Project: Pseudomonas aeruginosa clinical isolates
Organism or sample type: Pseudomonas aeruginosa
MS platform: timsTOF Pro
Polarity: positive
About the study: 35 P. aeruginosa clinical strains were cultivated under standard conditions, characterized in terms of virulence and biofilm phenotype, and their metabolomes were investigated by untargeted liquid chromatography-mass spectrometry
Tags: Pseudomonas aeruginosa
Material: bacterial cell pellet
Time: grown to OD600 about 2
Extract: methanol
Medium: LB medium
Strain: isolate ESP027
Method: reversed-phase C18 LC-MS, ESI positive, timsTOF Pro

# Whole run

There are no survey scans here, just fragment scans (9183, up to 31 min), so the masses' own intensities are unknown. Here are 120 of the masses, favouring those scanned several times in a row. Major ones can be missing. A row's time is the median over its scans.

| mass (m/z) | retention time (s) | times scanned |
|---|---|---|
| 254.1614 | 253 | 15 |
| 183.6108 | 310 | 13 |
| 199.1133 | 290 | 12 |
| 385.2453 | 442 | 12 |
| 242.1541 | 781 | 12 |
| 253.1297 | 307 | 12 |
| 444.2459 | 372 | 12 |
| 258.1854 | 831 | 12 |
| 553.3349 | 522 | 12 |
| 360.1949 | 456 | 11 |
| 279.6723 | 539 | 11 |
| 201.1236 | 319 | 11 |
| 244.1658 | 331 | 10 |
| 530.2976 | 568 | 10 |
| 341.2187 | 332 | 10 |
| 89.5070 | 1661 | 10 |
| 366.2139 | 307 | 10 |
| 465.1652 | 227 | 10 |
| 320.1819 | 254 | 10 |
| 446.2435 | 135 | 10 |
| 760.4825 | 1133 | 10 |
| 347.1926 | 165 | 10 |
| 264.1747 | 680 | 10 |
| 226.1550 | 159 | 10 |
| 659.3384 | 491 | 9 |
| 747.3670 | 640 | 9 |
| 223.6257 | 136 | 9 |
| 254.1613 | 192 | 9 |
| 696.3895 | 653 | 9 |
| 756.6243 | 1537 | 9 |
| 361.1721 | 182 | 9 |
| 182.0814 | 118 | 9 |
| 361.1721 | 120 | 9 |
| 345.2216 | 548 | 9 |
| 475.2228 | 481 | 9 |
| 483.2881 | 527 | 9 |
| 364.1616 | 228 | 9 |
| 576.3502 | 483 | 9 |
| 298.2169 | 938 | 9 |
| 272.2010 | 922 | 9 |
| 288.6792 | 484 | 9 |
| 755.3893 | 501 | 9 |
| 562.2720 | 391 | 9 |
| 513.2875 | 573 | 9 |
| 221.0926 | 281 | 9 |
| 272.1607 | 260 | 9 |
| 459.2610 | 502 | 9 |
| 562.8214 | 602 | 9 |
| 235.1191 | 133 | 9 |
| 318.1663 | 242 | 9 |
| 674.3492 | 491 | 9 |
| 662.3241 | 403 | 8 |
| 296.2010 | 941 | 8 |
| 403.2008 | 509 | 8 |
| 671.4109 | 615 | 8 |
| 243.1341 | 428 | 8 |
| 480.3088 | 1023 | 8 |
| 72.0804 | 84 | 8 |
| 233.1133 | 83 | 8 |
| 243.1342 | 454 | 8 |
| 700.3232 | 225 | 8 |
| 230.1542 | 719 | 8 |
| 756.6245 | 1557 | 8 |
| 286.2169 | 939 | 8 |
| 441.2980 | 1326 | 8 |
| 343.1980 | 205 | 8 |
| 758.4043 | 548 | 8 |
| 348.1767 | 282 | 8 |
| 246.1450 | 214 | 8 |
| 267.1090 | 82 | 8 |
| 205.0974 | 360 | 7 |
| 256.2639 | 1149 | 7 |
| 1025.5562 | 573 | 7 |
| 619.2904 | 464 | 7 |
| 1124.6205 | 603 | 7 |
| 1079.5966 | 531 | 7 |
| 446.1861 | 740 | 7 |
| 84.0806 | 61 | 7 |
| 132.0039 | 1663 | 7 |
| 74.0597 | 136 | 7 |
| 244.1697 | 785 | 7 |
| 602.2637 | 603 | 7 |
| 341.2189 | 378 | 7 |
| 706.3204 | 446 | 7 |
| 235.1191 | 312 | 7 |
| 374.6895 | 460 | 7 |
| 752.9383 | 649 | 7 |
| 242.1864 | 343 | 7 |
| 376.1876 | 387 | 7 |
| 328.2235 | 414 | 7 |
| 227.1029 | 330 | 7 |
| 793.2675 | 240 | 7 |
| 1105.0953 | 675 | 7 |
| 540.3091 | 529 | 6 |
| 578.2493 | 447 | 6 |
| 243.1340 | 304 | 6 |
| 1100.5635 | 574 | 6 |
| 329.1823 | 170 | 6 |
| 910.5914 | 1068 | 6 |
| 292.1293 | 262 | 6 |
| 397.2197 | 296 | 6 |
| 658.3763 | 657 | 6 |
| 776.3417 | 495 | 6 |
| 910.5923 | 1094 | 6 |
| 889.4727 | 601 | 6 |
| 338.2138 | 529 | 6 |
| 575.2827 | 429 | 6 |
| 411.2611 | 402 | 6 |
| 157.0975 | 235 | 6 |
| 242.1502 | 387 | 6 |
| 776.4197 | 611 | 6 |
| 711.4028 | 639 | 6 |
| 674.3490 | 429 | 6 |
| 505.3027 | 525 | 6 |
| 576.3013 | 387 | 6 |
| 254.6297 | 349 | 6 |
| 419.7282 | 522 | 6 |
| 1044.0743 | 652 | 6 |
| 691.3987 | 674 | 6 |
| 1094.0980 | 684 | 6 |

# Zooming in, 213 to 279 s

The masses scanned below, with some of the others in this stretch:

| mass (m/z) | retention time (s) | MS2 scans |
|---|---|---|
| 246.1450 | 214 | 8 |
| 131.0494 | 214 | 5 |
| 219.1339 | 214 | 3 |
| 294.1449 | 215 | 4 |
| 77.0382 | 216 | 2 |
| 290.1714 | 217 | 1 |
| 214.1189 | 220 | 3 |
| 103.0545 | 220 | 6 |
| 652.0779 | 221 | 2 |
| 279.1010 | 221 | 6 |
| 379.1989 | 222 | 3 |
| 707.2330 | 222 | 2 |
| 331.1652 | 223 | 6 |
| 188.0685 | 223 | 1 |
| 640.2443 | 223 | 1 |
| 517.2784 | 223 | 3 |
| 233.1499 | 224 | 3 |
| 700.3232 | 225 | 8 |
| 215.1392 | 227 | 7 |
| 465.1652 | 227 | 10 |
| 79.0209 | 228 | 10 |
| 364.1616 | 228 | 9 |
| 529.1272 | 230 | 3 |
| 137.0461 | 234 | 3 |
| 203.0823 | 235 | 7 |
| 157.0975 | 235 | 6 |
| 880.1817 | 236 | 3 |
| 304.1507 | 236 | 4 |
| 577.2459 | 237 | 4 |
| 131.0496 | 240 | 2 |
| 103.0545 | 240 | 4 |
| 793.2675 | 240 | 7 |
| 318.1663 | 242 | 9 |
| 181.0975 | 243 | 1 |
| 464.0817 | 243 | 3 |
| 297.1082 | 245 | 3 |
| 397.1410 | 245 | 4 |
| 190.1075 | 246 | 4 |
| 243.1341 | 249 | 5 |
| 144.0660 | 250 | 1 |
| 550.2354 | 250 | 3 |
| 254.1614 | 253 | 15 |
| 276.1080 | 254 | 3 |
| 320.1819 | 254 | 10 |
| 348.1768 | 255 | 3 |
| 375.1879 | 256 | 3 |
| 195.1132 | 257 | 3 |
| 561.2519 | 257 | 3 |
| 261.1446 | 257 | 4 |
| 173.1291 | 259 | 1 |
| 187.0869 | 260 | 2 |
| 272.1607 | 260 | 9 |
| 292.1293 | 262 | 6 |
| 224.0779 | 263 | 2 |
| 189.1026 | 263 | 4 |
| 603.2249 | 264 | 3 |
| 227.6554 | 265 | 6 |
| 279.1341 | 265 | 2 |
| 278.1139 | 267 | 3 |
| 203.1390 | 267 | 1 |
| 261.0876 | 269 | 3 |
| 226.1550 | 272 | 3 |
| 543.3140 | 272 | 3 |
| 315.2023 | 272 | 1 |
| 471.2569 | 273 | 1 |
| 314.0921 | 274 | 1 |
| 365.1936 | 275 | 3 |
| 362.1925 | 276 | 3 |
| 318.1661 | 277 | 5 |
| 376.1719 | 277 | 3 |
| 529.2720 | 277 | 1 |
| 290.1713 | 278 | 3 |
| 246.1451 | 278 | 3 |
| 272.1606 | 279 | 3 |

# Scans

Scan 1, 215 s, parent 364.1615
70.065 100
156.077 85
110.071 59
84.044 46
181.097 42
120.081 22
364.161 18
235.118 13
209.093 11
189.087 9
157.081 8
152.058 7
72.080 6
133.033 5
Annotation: Ion C16H22N5O5+, likely [M+H]+ of C16H21N5O5; structure open.
Annotated peaks: 364.161 C16H22N5O5+ precursor; 209.093 C10H13N2O3+; 189.087 C7H13N2O4+; 181.097 C9H13N2O2+; 156.077 C6H10N3O2+; 120.081 C8H10N+; 110.071 C5H8N3+; 84.044 C4H6NO+; 70.065 C4H8N+
Candidates, with the chance of each: 17% O=C1CCC(C(=O)N2CCCC2C(=O)NC(Cc2cnc[nH]2)C(=O)O)N1 as [M+H]+ (in silico); 8% NC(CCC(=O)O)C(=O)N1CCCC1C(=O)NC(Cc1cnc[nH]1)C(=O)O as [M+H-H2O]+; 3% O=C1CCC(C(=O)NC(CC2C=NC=N2)C(=O)N2CCCC2C(=O)O)N1 as [M+H]+; 72% not listed

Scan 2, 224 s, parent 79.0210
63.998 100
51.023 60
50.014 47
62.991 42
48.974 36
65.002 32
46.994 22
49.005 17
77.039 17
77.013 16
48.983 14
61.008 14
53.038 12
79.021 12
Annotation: Ion formula probably C2H7OS+. A better scan would help confirm this.

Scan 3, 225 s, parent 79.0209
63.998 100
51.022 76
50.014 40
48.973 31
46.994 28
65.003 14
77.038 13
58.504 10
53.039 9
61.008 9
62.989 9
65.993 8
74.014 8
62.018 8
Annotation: Ion formula probably C2H7OS+. A better scan would help confirm this.

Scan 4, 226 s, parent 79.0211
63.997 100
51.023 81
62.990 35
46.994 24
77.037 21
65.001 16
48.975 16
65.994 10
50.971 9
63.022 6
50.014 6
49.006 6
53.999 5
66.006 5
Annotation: Ion formula probably C2H7OS+. A better scan would help confirm this.

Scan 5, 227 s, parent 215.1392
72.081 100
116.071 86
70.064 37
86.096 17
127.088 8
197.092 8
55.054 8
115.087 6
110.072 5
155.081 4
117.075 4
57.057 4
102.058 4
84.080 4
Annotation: Tentatively Valylproline, CC(C)C(N)C(=O)N1CCCC1C(=O)O or a related isomer (C10H18N2O3, [M+H]+). Class: Carboxylic acids and derivatives.
Annotated peaks: 116.071 C5H10NO2+ (loss of C5H9NO); 115.087 C5H11N2O+; 86.096 C5H12N+; 72.081 C4H10N+; 70.064 C4H8N+; 55.054 C4H7+
Candidates for C10H18N2O3 [M+H]+, with the chance of each: 49% Valylproline, CC(C)C(N)C(=O)N1CCCC1C(=O)O; 51% not listed

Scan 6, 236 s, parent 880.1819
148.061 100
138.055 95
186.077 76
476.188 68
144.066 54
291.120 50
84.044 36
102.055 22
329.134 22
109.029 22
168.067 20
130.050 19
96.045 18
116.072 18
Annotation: Low-mass fragments fit 148.061 C5H10NO4+, 144.066 C6H10NO3+, 130.050 C5H8NO3+, 102.055 C4H8NO2+, 96.045 C5H6NO+, 84.044 C4H6NO+. Possible markers: 84.044 (glutamate or glutamine fragment). No confident formula. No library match.

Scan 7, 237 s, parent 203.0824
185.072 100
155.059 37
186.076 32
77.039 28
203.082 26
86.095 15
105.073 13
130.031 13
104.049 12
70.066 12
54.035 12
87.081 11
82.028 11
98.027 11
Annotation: Tentatively Vasicinone, O=c1c2ccccc2nc2n1CCC2O (C11H10N2O2, [M+H]+).

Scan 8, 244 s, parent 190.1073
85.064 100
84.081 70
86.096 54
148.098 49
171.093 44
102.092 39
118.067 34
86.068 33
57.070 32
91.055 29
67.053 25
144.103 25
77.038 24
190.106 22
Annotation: Ion formula C8H16NO4+; adduct and structure open.

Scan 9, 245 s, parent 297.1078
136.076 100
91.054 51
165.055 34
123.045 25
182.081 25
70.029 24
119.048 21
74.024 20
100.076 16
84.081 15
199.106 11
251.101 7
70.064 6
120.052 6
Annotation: Tentatively NC(CC(=O)NC(Cc1ccc(O)cc1)C(=O)O)C(=O)O (C13H16N2O6, [M+H]+).
Annotated peaks: 182.081 C9H12NO3+; 165.055 C9H9O3+; 136.076 C8H10NO+; 123.045 C7H7O2+; 100.076 C5H10NO+; 91.054 C7H7+; 84.081 C5H10N+; 74.024 C2H4NO2+; 70.029 C3H4NO+
Candidates for C13H16N2O6 [M+H]+, with the chance of each: 54% NC(CC(=O)NC(Cc1ccc(O)cc1)C(=O)O)C(=O)O; 9% Aspartyltyrosine, NC(CC(=O)O)C(=O)NC(Cc1ccc(O)cc1)C(=O)O; 37% not listed

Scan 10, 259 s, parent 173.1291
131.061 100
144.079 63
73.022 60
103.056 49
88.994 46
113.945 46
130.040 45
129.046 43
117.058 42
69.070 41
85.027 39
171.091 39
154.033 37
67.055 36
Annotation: Ion formula probably C8H17N2O2+. A better scan would help confirm this.

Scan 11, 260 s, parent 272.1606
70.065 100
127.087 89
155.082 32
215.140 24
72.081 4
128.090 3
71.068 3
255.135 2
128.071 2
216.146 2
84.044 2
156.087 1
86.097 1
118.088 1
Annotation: Tentatively Gly-Pro-Val, CC(C)C(NC(=O)C1CCCN1C(=O)CN)C(=O)O or a related isomer (C12H21N3O4, [M+H]+). Class: Polypeptides.
Annotated peaks: 215.140 C10H19N2O3+ (loss of C2H3NO); 155.082 C7H11N2O2+; 127.087 C6H11N2O+; 70.065 C4H8N+

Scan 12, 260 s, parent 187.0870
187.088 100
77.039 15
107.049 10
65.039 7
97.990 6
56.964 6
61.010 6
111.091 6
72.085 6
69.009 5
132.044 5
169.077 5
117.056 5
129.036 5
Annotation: Ion C11H11N2O+, likely [M+H]+ of C11H10N2O; structure open.

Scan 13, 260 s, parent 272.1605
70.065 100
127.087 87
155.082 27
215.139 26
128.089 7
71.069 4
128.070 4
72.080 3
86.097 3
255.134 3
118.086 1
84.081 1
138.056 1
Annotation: Tentatively Gly-Pro-Val, CC(C)C(NC(=O)C1CCCN1C(=O)CN)C(=O)O or a related isomer (C12H21N3O4, [M+H]+). Class: Polypeptides.
Annotated peaks: 215.139 C10H19N2O3+ (loss of C2H3NO); 155.082 C7H11N2O2+; 127.087 C6H11N2O+; 70.065 C4H8N+

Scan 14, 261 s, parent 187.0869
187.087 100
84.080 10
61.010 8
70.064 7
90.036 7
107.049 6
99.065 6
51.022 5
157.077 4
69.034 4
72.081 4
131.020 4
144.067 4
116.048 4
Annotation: Ion formula probably C11H11N2O+.

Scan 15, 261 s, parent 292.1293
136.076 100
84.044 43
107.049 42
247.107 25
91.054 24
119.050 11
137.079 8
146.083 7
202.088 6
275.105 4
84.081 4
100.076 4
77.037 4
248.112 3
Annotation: Ion C14H18N3O4+, likely [M+H]+ of C14H17N3O4; structure open.
Annotated peaks: 202.088 C12H12NO2+ (loss of C2H6N2O2); 136.076 C8H10NO+; 119.050 C8H7O+; 107.049 C7H7O+; 91.054 C7H7+; 84.081 C5H10N+; 84.044 C4H6NO+

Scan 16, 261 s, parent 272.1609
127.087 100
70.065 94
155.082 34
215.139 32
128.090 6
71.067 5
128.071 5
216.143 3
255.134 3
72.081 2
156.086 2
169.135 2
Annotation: Tentatively Gly-Pro-Val, CC(C)C(NC(=O)C1CCCN1C(=O)CN)C(=O)O or a related isomer (C12H21N3O4, [M+H]+). Class: Polypeptides.
Annotated peaks: 215.139 C10H19N2O3+ (loss of C2H3NO); 155.082 C7H11N2O2+; 128.071 C6H10NO2+; 127.087 C6H11N2O+; 70.065 C4H8N+

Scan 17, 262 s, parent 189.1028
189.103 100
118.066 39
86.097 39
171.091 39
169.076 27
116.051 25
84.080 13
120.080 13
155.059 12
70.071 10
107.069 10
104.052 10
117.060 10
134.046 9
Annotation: Ion formula probably C11H13N2O+.

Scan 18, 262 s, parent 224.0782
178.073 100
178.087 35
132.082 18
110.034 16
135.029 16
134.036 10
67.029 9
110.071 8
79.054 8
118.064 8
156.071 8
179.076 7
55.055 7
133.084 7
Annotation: Ion formula probably C8H10N5O3+.
Annotated peaks: 178.073 C7H8N5O+ (loss of CH2O2); 135.029 C5H3N4O+ (loss of C3H7NO2); 134.036 C6H4N3O+ (loss of C2H6N2O2); 110.071 C5H8N3+; 67.029 C3H3N2+; 55.055 C4H7+
Candidates for C8H9N5O3 [M+H]+, with the chance of each: 20% 2-[(6-oxo-1,7-dihydropurin-2-yl)amino]propanoic acid, CC(Nc1nc2nc[nH]c2c(=O)[nH]1)C(=O)O; 3% O=C(O)C(O)CNc1ncnc2nc[nH]c12 (in silico); 77% not listed

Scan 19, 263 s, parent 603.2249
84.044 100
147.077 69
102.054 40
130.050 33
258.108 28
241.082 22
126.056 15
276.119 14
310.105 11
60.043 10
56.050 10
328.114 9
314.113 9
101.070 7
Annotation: Ion C23H35N6O13+, likely [M+H]+ of C23H34N6O13; structure open.
Annotated peaks: 328.114 C13H18N3O7+; 314.113 C16H16N3O4+; 310.105 C13H16N3O6+; 276.119 C10H18N3O6+; 258.108 C10H16N3O5+; 241.082 C10H13N2O5+; 147.077 C5H11N2O3+; 130.050 C5H8NO3+; 102.054 C4H8NO2+; 84.044 C4H6NO+; 56.050 C3H6N+

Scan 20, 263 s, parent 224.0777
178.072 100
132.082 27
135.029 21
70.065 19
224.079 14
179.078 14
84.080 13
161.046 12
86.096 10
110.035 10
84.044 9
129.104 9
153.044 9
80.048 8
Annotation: Ion C8H10N5O3+, likely [M+H]+ of C8H9N5O3; structure open.
Annotated peaks: 224.079 C8H10N5O3+ precursor; 178.072 C7H8N5O+ (loss of CH2O2); 161.046 C7H5N4O+ (loss of CH5NO2); 110.035 C4H4N3O+; 84.080 C5H10N+; 84.044 C4H6NO+; 70.065 C4H8N+
Candidates for C8H9N5O3 [M+H]+, with the chance of each: 38% 2-[(6-oxo-1,7-dihydropurin-2-yl)amino]propanoic acid, CC(Nc1nc2nc[nH]c2c(=O)[nH]1)C(=O)O; 3% CC(O)C(=O)Nc1nc2nc[nH]c2c(=O)[nH]1 (in silico); 59% not listed

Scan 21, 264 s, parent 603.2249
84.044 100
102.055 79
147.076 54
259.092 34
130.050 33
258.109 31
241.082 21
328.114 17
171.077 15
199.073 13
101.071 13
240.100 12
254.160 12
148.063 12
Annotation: Ion C23H35N6O13+, likely [M+H]+ of C23H34N6O13; structure open.
Annotated peaks: 328.114 C13H18N3O7+; 259.092 C10H15N2O6+; 258.109 C10H16N3O5+; 254.160 C10H24NO6+; 241.082 C10H13N2O5+; 240.100 C12H16O5+•; 199.073 C9H7N6+; 171.077 C7H11N2O3+; 148.063 C6H6N5+; 147.076 C5H11N2O3+; 130.050 C5H8NO3+; 102.055 C4H8NO2+; 101.071 C4H9N2O+; 84.044 C4H6NO+

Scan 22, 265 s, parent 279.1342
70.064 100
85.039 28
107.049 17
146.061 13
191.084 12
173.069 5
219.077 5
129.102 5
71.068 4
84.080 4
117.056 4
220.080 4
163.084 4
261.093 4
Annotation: Tentatively prolyltyrosine, O=C(O)C(Cc1ccc(O)cc1)NC(=O)C1CCCN1 or a related isomer (C14H18N2O4, [M+H]+). Class: Carboxylic acids and derivatives.
Annotated peaks: 219.077 C11H11N2O3+ (loss of C3H8O); 146.061 C9H8NO+; 129.102 C6H13N2O+; 107.049 C7H7O+; 85.039 C3H5N2O+; 70.064 C4H8N+

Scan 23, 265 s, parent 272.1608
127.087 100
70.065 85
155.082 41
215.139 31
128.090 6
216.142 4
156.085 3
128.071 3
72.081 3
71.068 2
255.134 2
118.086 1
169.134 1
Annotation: Tentatively Gly-Pro-Val, CC(C)C(NC(=O)C1CCCN1C(=O)CN)C(=O)O or a related isomer (C12H21N3O4, [M+H]+). Class: Polypeptides.
Annotated peaks: 215.139 C10H19N2O3+ (loss of C2H3NO); 155.082 C7H11N2O2+; 127.087 C6H11N2O+; 70.065 C4H8N+

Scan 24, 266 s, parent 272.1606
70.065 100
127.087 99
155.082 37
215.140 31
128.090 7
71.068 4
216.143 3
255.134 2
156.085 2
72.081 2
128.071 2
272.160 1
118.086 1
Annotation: Tentatively Gly-Pro-Val, CC(C)C(NC(=O)C1CCCN1C(=O)CN)C(=O)O or a related isomer (C12H21N3O4, [M+H]+). Class: Polypeptides.
Annotated peaks: 272.160 C12H22N3O4+ precursor; 215.140 C10H19N2O3+ (loss of C2H3NO); 155.082 C7H11N2O2+; 127.087 C6H11N2O+; 70.065 C4H8N+

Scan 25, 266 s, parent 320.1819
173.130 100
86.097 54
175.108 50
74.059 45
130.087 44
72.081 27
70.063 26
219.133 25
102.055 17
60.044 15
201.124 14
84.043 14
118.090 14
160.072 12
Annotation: Ion formula probably C13H26N3O6+.
Annotated peaks: 201.124 C9H17N2O3+; 175.108 C7H15N2O3+; 160.072 C5H10N3O3+; 130.087 C6H12NO2+; 102.055 C4H8NO2+; 86.097 C5H12N+; 72.081 C4H10N+; 60.044 C2H6NO+
Candidates for C13H25N3O6 [M+H]+, with the chance of each: 8% Thr-Thr-Val, CC(C)C(NC(=O)C(NC(=O)C(N)C(C)O)C(C)O)C(=O)O; 6% Thr-Ser-Leu, CC(C)CC(NC(=O)C(CO)NC(=O)C(N)C(C)O)C(=O)O; 5% Ser-Ile-Thr, CCC(C)C(NC(=O)C(N)CO)C(=O)NC(C(=O)O)C(C)O; 4% Ser-Leu-Thr, CC(C)CC(NC(=O)C(N)CO)C(=O)NC(C(=O)O)C(C)O; 77% not listed

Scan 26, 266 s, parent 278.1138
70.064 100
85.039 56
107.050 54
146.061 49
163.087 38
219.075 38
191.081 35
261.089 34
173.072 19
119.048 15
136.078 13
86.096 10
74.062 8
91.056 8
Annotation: Ion C13H16N3O4+, likely [M+H]+ of C13H15N3O4; structure open.
Annotated peaks: 191.081 C10H11N2O2+ (loss of C3H5NO2); 173.072 C10H9N2O+; 163.087 C9H11N2O+; 146.061 C9H8NO+; 119.048 C8H7O+; 86.096 C5H12N+; 85.039 C3H5N2O+; 70.064 C4H8N+
Candidates, with the chance of each: 15% NC(=O)CC1NC(=O)C(Cc2ccc(O)cc2)NC1=O as [M+H]+ (in silico); 6% CC(=O)N1CC(=O)NC(=Cc2ccc(O)cc2)C1=O as [M+NH4]+; 79% not listed

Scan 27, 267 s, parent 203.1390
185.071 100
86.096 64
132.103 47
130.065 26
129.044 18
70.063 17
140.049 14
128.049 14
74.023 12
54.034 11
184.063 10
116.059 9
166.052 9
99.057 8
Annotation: Ion C9H19N2O3+, likely [M+H]+ of C9H18N2O3; structure open. Much of the strong signal is not assigned to this ion.

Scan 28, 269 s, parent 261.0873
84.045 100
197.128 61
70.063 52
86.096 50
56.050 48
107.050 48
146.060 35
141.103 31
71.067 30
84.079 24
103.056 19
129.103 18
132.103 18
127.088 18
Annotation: Elutes with scan 26, and the two masses fit one molecule, C13H15N3O4, as [M+H]+ there and [M+H-NH3]+ here. So this ion is probably C13H13N2O4+.

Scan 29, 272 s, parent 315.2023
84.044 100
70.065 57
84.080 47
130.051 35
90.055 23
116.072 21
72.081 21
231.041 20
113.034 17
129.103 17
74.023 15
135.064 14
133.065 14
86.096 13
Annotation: Ion formula probably C14H27N4O4+. This spectrum alone may not be enough to confirm it.
Annotated peaks: 133.065 C9H9O+; 130.051 C5H8NO3+; 129.103 C6H13N2O+; 90.055 C3H8NO2+; 86.096 C5H12N+; 84.080 C5H10N+; 84.044 C4H6NO+; 74.023 C2H4NO2+; 72.081 C4H10N+; 70.065 C4H8N+

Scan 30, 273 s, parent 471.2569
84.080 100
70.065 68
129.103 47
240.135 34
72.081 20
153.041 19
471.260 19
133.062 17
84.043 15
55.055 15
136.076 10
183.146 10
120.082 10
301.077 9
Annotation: Ion formula probably C20H35N6O7+. A better scan would help confirm this.
Annotated peaks: 471.260 C20H35N6O7+ precursor; 301.077 C10H13N4O7+; 240.135 C11H18N3O3+; 153.041 C5H5N4O2+; 136.076 C8H10NO+; 133.062 C4H9N2O3+; 129.103 C6H13N2O+; 120.082 C8H10N+; 84.080 C5H10N+; 72.081 C4H10N+; 70.065 C4H8N+; 55.055 C4H7+

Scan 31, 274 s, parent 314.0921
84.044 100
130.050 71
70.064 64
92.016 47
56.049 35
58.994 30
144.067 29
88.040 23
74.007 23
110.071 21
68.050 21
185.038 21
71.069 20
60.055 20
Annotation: Low-mass fragments fit 130.050 C5H8NO3+, 110.071 C5H8N3+, 88.040 C3H6NO2+, 84.044 C4H6NO+. Possible markers: 110.071 (histidine immonium), 84.044 (glutamate or glutamine fragment). No confident formula. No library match.

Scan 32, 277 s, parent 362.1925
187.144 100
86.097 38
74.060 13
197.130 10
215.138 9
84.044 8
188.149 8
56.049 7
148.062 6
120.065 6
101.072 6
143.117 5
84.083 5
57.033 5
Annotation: Tentatively Thr-Ile-Glu, CCC(C)C(NC(=O)C(N)C(C)O)C(=O)NC(CCC(=O)O)C(=O)O or a related isomer (C15H27N3O7, [M+H]+).
Annotated peaks: 215.138 C10H19N2O3+; 197.130 C10H17N2O2+; 187.144 C9H19N2O2+; 120.065 C4H10NO3+; 101.072 C4H9N2O+; 86.097 C5H12N+; 84.044 C4H6NO+; 74.060 C3H8NO+; 57.033 C3H5O+; 56.049 C3H6N+
Candidates for C15H27N3O7 [M+H]+, with the chance of each: 41% Thr-Ile-Glu, CCC(C)C(NC(=O)C(N)C(C)O)C(=O)NC(CCC(=O)O)C(=O)O; 59% not listed

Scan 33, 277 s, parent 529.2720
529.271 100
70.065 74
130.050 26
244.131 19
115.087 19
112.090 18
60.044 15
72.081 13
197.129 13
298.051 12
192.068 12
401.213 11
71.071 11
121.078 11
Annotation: Low-mass fragments fit 130.050 C5H8NO3+, 115.087 C5H11N2O+, 72.081 C4H10N+, 70.065 C4H8N+. Possible markers: 70.065 (proline immonium). No confident formula. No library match.

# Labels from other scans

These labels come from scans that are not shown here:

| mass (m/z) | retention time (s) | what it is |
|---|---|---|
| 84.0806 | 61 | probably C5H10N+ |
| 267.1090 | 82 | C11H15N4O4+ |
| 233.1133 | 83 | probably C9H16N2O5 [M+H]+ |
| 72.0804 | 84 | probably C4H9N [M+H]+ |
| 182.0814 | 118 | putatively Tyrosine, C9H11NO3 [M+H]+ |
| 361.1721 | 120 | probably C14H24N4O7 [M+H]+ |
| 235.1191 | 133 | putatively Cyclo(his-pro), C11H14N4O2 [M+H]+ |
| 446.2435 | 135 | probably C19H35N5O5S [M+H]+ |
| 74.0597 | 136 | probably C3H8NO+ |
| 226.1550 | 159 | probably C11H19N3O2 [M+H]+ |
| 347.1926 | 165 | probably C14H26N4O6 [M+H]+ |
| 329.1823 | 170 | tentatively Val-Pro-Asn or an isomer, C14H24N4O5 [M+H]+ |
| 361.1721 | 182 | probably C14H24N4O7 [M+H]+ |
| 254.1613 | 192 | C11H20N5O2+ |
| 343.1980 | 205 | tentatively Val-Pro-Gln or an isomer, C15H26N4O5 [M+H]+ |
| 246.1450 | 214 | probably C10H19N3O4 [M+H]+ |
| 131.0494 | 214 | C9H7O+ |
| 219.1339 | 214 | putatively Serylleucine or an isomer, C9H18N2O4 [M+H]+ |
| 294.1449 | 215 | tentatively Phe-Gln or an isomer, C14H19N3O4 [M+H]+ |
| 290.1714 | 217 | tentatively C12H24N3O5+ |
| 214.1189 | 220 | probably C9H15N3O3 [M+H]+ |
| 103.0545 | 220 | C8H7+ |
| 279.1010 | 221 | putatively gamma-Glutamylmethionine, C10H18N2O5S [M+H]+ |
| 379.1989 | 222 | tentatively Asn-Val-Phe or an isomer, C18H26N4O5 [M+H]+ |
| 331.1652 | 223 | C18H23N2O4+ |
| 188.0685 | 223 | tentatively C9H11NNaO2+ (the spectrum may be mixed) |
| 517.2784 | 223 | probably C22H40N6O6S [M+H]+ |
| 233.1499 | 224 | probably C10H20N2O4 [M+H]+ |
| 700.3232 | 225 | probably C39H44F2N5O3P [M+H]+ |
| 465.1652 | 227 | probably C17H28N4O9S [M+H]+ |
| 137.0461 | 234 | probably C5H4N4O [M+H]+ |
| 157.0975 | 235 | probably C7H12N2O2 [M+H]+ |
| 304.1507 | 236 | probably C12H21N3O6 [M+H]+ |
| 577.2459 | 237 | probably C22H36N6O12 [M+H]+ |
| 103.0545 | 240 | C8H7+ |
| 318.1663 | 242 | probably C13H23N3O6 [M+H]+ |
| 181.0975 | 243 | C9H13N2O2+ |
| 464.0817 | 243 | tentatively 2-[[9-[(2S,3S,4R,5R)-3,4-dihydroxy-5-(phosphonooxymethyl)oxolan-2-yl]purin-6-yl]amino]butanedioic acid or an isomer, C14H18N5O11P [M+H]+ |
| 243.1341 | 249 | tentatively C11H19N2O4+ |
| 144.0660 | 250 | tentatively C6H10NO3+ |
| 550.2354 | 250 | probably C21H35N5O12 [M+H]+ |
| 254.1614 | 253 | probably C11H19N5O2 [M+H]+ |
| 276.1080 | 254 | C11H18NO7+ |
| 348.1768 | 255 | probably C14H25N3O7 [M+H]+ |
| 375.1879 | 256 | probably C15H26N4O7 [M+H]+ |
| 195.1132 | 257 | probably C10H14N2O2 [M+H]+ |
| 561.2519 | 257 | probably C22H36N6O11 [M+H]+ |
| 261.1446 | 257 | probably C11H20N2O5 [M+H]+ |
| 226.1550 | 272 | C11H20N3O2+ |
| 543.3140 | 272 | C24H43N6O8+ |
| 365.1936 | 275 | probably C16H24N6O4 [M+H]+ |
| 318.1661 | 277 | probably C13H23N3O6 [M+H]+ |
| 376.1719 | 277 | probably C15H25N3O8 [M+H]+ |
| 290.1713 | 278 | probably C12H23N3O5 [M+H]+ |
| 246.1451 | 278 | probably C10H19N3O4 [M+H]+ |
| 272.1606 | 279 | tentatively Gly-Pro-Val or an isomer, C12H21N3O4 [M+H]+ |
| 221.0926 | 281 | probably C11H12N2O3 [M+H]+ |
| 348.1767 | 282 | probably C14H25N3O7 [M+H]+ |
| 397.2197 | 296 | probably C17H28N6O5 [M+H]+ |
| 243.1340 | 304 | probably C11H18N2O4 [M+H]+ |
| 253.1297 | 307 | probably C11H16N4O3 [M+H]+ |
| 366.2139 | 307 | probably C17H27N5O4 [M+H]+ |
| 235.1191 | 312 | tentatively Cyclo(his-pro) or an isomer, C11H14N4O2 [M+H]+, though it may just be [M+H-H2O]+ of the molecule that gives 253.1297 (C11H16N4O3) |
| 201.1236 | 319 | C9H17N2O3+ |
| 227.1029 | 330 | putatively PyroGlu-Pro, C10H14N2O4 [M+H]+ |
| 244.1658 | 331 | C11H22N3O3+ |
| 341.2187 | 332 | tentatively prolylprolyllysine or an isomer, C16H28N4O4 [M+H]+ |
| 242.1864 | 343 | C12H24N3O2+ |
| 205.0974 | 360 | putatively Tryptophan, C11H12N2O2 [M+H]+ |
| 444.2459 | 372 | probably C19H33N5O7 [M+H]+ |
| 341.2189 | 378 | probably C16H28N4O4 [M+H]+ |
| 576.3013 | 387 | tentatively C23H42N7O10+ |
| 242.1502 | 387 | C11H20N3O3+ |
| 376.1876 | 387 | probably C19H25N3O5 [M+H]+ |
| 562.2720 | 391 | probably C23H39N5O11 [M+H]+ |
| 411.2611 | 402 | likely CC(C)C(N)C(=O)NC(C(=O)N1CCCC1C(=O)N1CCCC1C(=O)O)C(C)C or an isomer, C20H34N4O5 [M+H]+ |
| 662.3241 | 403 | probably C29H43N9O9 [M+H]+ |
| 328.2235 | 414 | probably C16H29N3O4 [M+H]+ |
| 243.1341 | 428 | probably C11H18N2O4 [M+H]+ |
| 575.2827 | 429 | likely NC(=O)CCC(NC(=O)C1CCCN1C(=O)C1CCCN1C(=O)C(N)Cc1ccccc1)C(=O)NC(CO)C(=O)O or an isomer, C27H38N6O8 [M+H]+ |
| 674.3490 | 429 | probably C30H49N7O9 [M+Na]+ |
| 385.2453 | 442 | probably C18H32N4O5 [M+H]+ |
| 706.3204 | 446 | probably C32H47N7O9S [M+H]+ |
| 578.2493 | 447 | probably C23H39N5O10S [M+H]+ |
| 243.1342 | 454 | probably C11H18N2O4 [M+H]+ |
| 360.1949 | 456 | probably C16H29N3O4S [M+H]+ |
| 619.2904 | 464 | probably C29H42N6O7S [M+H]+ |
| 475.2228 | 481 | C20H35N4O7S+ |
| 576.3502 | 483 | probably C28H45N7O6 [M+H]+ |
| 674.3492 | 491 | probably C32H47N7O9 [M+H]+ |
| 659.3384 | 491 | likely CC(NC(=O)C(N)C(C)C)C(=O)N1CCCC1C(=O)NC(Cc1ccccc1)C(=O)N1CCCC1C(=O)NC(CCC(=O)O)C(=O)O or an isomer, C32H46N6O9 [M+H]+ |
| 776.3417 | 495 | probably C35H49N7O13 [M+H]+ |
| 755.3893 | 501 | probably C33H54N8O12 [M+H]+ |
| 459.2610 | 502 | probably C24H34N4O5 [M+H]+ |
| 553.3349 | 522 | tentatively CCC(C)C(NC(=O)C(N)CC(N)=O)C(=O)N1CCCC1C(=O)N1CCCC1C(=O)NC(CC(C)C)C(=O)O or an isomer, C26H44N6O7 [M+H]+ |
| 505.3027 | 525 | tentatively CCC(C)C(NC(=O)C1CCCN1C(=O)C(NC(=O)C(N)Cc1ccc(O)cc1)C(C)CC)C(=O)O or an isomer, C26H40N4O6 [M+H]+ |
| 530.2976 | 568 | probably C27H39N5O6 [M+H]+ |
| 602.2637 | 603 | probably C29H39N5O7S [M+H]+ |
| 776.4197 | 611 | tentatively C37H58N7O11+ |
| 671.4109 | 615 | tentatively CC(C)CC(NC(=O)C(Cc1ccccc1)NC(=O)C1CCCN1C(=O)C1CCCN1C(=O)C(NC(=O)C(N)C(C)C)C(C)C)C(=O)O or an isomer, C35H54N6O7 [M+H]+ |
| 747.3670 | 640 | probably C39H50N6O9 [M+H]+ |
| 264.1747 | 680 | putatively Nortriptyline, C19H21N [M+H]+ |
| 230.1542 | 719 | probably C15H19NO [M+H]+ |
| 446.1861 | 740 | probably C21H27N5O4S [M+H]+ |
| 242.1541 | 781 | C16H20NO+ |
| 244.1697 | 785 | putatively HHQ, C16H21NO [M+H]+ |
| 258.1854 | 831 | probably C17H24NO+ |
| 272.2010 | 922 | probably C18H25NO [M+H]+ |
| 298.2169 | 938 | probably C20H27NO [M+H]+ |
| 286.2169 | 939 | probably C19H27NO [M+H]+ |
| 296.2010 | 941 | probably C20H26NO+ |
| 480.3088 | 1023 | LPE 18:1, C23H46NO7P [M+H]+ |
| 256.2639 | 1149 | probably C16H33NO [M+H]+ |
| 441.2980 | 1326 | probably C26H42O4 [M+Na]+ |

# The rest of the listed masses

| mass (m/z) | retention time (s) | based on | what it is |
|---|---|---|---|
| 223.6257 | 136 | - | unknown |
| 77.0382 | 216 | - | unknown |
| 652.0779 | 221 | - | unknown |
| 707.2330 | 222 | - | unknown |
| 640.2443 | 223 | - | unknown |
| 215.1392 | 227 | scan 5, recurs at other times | tentatively Valylproline or an isomer, C10H18N2O3 [M+H]+ (perhaps background, or a peak's tail) |
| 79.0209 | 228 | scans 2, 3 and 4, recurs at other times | tentatively C2H7OS+ (perhaps background, or a peak's tail) |
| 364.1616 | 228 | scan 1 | probably C16H21N5O5 [M+H]+ |
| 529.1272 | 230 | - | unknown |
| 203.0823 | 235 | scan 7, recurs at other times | tentatively Vasicinone, C11H10N2O2 [M+H]+ (perhaps background, or a peak's tail) |
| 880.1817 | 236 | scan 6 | unknown |
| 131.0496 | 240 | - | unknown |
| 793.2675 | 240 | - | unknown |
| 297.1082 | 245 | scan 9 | tentatively NC(CC(=O)NC(Cc1ccc(O)cc1)C(=O)O)C(=O)O, C13H16N2O6 [M+H]+ |
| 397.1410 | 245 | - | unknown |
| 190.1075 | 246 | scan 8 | probably C8H16NO4+ |
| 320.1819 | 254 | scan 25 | tentatively C13H26N3O6+ |
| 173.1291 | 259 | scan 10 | tentatively C8H17N2O2+ |
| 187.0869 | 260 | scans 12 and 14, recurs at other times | probably C11H10N2O [M+H]+ (perhaps background, or a peak's tail) |
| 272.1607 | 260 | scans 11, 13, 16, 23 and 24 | tentatively Gly-Pro-Val or an isomer, C12H21N3O4 [M+H]+ |
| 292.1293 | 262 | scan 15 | probably C14H17N3O4 [M+H]+ |
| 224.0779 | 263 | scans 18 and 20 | probably C8H9N5O3 [M+H]+ |
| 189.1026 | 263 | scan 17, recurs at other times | tentatively C11H13N2O+ (perhaps background, or a peak's tail) |
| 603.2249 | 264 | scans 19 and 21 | probably C23H34N6O13 [M+H]+ |
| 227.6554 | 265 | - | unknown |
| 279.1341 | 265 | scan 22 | tentatively prolyltyrosine or an isomer, C14H18N2O4 [M+H]+ |
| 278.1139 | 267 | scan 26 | probably C13H15N3O4 [M+H]+ |
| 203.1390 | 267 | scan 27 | probably C9H18N2O3 [M+H]+ (the spectrum may be mixed) |
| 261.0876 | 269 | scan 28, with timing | probably [M+H-NH3]+ of the molecule that gives 278.1139 (C13H15N3O4) |
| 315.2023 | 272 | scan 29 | tentatively C14H27N4O4+ |
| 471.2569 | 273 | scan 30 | tentatively C20H35N6O7+ |
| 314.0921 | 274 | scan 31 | unknown |
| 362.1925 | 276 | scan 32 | tentatively Thr-Ile-Glu or an isomer, C15H27N3O7 [M+H]+ |
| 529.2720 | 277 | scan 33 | unknown |
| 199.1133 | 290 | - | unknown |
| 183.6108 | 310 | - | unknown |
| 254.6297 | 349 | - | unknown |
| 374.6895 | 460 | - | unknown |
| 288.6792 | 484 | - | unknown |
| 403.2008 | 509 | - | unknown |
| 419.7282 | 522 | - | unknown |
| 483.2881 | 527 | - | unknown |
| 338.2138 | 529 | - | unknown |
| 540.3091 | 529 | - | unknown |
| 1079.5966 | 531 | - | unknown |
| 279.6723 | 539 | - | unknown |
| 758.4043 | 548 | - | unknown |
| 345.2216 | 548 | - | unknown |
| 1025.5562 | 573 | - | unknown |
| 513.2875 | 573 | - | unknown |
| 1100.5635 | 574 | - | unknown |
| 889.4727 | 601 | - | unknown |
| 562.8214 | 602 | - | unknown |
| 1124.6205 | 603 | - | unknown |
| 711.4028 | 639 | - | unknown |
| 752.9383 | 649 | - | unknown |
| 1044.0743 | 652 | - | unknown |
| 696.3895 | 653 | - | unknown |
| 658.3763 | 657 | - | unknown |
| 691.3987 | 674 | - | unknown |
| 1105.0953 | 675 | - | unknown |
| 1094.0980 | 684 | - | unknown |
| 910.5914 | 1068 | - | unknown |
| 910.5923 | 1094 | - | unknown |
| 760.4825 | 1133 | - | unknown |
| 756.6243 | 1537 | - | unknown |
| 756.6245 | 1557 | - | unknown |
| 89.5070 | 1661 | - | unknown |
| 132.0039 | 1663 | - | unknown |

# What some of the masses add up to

- At 267 s, 2 masses probably come from one molecule, C13H15N3O4: 278.1139 [M+H]+ and 261.0876 [M+H-NH3]+.